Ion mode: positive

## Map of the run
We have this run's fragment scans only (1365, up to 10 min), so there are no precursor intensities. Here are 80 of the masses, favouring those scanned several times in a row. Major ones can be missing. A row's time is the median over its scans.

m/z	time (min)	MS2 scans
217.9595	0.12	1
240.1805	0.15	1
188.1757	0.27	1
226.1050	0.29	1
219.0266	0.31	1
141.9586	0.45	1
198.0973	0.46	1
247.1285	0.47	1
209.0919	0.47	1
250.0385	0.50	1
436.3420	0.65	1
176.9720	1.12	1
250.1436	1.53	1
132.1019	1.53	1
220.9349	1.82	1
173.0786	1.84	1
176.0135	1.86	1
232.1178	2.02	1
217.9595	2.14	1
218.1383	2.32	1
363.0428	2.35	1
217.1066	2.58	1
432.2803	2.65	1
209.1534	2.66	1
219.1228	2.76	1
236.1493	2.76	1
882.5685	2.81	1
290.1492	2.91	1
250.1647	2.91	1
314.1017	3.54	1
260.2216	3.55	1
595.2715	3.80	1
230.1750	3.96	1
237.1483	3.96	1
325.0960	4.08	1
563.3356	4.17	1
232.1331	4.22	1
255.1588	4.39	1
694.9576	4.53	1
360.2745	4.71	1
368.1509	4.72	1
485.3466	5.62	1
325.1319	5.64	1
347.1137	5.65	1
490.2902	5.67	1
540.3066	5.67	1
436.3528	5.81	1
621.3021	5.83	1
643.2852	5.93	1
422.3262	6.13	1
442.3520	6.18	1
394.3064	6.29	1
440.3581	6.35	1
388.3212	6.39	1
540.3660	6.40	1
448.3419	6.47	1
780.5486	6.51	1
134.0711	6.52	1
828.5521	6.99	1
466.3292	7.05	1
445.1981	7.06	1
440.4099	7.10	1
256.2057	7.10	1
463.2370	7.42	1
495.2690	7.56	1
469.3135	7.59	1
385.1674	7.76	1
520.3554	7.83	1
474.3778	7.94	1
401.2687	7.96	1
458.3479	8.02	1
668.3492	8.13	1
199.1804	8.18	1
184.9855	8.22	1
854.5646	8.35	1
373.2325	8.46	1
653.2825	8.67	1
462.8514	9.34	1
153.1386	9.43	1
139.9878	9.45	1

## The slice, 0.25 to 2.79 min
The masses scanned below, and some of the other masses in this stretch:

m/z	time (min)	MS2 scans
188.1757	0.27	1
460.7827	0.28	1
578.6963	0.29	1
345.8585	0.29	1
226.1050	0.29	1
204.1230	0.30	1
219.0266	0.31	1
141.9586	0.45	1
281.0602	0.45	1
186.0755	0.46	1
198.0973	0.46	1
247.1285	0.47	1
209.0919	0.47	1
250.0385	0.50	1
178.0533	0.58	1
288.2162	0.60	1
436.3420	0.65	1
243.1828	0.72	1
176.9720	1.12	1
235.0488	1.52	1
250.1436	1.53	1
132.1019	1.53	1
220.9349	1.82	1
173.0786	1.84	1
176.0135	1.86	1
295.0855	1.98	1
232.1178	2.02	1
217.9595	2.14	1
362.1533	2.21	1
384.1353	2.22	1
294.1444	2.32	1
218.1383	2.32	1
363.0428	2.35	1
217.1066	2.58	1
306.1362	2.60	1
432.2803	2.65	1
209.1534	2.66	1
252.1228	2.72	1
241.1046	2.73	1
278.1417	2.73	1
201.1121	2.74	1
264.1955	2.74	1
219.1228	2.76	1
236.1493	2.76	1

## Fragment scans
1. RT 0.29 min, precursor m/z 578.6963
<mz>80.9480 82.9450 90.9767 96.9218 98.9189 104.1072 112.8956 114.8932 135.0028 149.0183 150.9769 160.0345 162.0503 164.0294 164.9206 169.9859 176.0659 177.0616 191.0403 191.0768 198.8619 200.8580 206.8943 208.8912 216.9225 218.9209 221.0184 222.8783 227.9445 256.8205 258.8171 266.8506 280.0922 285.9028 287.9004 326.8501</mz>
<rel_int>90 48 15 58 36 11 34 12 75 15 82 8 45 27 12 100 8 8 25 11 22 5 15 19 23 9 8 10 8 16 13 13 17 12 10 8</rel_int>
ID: Reads as inorganic or metal-containing ion.

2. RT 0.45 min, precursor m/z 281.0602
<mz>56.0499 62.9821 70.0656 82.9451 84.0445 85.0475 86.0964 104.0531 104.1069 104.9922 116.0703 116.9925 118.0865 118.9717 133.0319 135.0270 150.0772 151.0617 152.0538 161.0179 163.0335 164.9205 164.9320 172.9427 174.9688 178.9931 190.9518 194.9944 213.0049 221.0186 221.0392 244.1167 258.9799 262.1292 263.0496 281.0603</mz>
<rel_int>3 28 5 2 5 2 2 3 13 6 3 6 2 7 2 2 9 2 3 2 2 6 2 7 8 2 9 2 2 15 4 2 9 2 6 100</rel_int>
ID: Precursor loses H2O to 263.0496, C2H4O2 to 221.0392. Small ions: 116.0703 C5H10NO2+, 84.0445 C4H6NO+, 70.0656 C4H8N+, 56.0499 C3H6N+. Often a marker: 84.0445 (glutamate or glutamine fragment), 70.0656 (proline immonium); isomers are possible.

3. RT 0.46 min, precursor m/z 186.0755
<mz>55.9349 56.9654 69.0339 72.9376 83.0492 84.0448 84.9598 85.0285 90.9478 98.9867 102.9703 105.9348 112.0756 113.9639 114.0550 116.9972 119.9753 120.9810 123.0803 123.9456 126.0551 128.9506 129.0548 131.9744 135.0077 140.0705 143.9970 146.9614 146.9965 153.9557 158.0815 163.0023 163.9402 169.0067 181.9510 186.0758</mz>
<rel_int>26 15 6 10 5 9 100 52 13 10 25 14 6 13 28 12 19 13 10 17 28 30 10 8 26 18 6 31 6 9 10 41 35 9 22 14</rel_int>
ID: Ion formula C8H12NO4+; adduct and structure open. This scan alone may not settle the call. Much of the strong signal is not assigned to this ion.

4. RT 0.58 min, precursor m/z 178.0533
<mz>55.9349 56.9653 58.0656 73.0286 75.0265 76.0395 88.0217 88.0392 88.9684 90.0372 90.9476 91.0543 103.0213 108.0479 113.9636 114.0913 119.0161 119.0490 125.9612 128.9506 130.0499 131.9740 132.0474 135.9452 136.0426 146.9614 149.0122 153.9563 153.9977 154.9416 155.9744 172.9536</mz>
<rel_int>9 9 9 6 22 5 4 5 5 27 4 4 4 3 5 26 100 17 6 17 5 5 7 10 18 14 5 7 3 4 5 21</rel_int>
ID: Assigned product ions: 136.0426 C4H10NO2S+, 119.0161 C4H7O2S+, 114.0913 C6H12NO+, 90.0372 C3H8NS+, 75.0265 C3H7S+, 58.0656 C3H8N+. Ion C6H12NO3S+, likely [M+H]+ of C6H11NO3S; structure open. Likely class: Carboxylic acids and derivatives.
Structure candidates for C6H11NO3S [M+H]+, most likely first: 0.38 N-Acetyl-S-methyl-cysteine, CSCC(NC(C)=O)C(=O)O | 0.62 not listed

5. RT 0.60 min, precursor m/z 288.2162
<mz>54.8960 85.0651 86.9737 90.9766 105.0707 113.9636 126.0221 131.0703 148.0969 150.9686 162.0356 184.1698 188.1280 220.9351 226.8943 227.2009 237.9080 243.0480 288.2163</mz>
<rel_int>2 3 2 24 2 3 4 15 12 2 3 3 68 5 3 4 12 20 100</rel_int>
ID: Small ions: 148.0969 C6H14NO3+, 131.0703 C6H11O3+.

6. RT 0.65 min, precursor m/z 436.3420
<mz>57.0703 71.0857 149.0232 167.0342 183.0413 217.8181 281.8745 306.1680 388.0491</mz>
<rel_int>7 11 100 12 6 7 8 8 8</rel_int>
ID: Assigned ions: 167.0342 C8H7O4+, 149.0232 C8H5O3+, 71.0857 C5H11+, 57.0703 C4H9+. Ion C26H46NO4+, likely [M+NH4]+ of C26H42O4; structure open. Likely class: Benzene and substituted derivatives.
Structure candidates for C26H42O4 [M+NH4]+, most likely first: 0.11 Dinonyl phthalate, CCCCCCCCCOC(=O)c1ccccc1C(=O)OCCCCCCCCC | 0.05 Octyl decyl phthalate, CCCCCCCCCCOC(=O)c1ccccc1C(=O)OCCCCCCCC | 0.04 1-O-heptyl 2-O-undecyl benzene-1,2-dicarboxylate, CCCCCCCCCCCOC(=O)c1ccccc1C(=O)OCCCCCCC | 0.03 bis(2-ethylheptyl) benzene-1,2-dicarboxylate, CCCCCC(CC)COC(=O)c1ccccc1C(=O)OCC(CC)CCCCC | 0.77 not listed

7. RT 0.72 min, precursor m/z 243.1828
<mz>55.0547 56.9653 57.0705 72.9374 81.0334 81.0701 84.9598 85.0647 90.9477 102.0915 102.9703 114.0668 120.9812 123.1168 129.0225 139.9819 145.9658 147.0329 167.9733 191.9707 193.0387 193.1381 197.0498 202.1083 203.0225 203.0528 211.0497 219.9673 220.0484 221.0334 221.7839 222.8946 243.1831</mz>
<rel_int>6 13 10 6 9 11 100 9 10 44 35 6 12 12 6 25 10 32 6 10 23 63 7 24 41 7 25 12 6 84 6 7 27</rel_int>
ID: Small ions: 123.1168 C9H15+, 102.0915 C5H12NO+, 81.0701 C6H9+, 57.0705 C4H9+, 55.0547 C4H7+.

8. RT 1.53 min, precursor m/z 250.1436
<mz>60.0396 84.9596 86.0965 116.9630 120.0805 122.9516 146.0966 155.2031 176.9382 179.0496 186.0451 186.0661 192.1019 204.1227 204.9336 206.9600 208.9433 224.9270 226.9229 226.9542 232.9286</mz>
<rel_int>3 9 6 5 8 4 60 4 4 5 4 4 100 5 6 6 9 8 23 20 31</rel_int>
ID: Assigned ions: 192.1019 C11H14NO2+, 146.0966 C10H12N+, 120.0805 C8H10N+, 86.0965 C5H12N+. Ion formula C14H20NO3+; adduct and structure open.

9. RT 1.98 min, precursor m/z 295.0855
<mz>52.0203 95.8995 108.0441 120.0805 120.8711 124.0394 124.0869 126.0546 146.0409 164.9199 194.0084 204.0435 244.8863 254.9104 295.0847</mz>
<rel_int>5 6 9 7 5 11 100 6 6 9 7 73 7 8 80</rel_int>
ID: Assigned ions: 204.0435 C6H10N3O3S+, 124.0869 C6H10N3+, 124.0394 C6H6NO2+, 108.0441 C6H6NO+. Ion C12H15N4O3S+, likely [M+H]+ of C12H14N4O3S; structure open. Likely class: Benzene and substituted derivatives.
Structure candidates for C12H14N4O3S [M+H]+, most likely first: 0.08 Cc1cc(C)nc(NS(=O)(=O)c2ccc(N)c(O)c2)n1 | 0.05 Cc1cc(C)nc(NS(=O)(=O)c2ccc(O)c(N)c2)n1 | 0.05 Cc1cc(C)nc(NS(=O)(=O)c2ccc(NO)cc2)n1 | 0.03 Cc1cc(NS(=O)(=O)c2ccc(N)c(O)c2)nc(C)n1 (in silico) | 0.79 not listed

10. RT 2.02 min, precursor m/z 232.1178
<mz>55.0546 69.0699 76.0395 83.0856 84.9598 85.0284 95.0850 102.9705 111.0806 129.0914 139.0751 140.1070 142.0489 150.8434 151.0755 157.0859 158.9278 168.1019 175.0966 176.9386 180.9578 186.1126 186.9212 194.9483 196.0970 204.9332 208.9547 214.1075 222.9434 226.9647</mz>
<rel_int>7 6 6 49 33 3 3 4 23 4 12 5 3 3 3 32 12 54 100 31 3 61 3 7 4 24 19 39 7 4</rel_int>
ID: Formula C10H17NO5, ion [M+H]+. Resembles Suberyl glycine (O=C(O)CCCCCCC(O)=NCC(=O)O) but not peak for peak; possibly an isomer.

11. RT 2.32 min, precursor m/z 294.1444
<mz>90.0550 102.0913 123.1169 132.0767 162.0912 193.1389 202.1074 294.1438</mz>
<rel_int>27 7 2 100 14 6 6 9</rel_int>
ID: Assigned product ions: 132.0767 C4H10N3O2+, 90.0550 C3H8NO2+. Ion C14H20N3O4+; neutral C14H19N3O4, RDBE 7; structure open.

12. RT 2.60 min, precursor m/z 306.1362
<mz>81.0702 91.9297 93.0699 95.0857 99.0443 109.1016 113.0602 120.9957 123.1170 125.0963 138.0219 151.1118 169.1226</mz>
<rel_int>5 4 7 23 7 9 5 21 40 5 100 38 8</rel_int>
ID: Assigned product ions: 138.0219 C3H8NO3S+, 123.1170 C9H15+. Ion formula C13H24NO5S+; adduct and structure open.

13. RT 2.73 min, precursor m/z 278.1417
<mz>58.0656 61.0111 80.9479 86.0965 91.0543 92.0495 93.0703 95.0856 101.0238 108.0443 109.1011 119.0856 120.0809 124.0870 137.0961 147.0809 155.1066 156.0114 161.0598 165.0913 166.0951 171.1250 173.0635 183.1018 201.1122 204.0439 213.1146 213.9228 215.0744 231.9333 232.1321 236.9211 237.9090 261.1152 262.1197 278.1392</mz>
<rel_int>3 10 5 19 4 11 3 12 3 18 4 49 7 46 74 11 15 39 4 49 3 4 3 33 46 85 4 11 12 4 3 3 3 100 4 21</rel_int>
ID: Fragment formulas: 261.1152 C12H21O4S+, 165.0913 C10H13O2+, 137.0961 C9H13O+, 119.0856 C9H11+. Ion C12H24NO4S+, likely [M+NH4]+ of C12H20O4S; structure open.

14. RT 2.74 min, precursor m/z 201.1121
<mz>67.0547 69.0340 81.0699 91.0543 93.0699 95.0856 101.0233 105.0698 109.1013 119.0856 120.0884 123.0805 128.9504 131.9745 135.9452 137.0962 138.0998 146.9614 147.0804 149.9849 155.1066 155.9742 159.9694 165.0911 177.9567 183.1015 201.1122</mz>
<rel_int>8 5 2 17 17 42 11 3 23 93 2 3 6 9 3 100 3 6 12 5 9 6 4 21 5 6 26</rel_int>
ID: Fragments: 165.0911 C10H13O2+, 137.0962 C9H13O+, 119.0856 C9H11+, 109.1013 C8H13+, 95.0856 C7H11+, 91.0543 C7H7+. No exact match. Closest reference: Hydroxysebacic acid, O=C(O)CCCCCCC(O)CC(=O)O ([M+H]+ 219.1227), shifted by -18.0106 (-H2O). That gives C10H17O4+. Probably water lost: an anhydro form, or an in-source dehydration ion of the same compound; the site is not known. The link is tentative.

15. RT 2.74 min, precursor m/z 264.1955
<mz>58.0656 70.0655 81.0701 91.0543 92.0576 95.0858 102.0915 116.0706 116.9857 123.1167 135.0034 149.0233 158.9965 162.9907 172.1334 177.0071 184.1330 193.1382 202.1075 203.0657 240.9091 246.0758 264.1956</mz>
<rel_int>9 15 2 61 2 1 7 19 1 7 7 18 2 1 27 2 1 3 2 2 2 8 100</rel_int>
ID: Ion formula C16H26NO2+; adduct and structure open.
Structure candidates for C16H26NO2 [M]+, most likely first: 0.14 CCCCOC(=O)CC[N+](C)(C)Cc1ccccc1 (in silico) | 0.04 CCCCOC(=O)C(C)[N+](C)(C)Cc1ccccc1 (in silico) | 0.82 not listed

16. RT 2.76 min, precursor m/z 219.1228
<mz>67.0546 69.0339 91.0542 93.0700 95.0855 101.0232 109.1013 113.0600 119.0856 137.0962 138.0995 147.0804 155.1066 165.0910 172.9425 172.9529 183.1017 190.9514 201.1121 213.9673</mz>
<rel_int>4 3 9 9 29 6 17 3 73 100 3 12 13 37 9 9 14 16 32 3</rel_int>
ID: Fragments: 165.0910 C10H13O2+, 137.0962 C9H13O+, 119.0856 C9H11+. [M+H]+ of C10H18O5; a weak lead is 4-hydroxydecanedioic acid, O=C(O)CCCCCC(O)CCC(=O)O or something close to it. Likely class: Hydroxy acids and derivatives.

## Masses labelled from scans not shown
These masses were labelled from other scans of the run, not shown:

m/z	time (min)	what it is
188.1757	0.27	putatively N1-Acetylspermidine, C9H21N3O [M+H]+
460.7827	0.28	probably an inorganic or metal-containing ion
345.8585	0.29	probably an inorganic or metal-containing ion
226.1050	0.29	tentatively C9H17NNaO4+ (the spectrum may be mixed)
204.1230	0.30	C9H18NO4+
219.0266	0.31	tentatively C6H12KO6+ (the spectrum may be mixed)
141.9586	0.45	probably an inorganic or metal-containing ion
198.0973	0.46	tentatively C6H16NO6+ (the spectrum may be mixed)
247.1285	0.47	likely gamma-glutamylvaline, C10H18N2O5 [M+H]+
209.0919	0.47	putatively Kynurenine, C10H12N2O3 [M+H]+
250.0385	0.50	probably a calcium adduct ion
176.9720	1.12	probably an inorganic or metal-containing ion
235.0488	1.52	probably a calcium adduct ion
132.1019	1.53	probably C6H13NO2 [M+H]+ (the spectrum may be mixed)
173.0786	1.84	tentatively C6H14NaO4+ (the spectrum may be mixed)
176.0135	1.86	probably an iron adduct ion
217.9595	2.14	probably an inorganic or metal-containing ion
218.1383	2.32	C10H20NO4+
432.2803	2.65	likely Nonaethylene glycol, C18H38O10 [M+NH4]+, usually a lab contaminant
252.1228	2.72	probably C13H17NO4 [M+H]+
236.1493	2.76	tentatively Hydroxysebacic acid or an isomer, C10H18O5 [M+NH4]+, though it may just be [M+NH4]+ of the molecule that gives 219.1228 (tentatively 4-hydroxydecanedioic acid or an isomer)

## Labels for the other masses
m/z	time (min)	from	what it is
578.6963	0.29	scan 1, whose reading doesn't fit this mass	unlabelled
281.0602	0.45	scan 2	unlabelled
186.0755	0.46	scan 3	probably C8H12NO4+ (the spectrum may be mixed)
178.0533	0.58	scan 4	probably C6H11NO3S [M+H]+
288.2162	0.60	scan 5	unlabelled
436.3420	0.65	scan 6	probably C26H42O4 [M+NH4]+
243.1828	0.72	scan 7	unlabelled
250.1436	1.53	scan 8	C14H20NO3+
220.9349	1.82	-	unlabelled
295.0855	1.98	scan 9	probably C12H14N4O3S [M+H]+
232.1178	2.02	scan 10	tentatively Suberyl glycine or an isomer, C10H17NO5 [M+H]+
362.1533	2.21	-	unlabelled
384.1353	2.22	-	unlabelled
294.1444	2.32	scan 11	C14H20N3O4+
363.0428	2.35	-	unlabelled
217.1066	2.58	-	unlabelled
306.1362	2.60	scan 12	C13H24NO5S+
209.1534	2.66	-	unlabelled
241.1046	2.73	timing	probably [M+Na]+ of the molecule that gives 219.1228 (tentatively 4-hydroxydecanedioic acid or an isomer)
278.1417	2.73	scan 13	probably C12H20O4S [M+NH4]+
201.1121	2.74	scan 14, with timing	probably [M+H-H2O]+ of the molecule that gives 219.1228 (tentatively 4-hydroxydecanedioic acid or an isomer)
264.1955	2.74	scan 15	C16H26NO2+
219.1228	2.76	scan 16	tentatively 4-hydroxydecanedioic acid or an isomer, C10H18O5 [M+H]+

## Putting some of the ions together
- At 2.76 min, 3 masses probably come from one molecule, tentatively 4-hydroxydecanedioic acid or an isomer (C10H18O5): 219.1228 [M+H]+, 241.1046 [M+Na]+ and 201.1121 [M+H-H2O]+.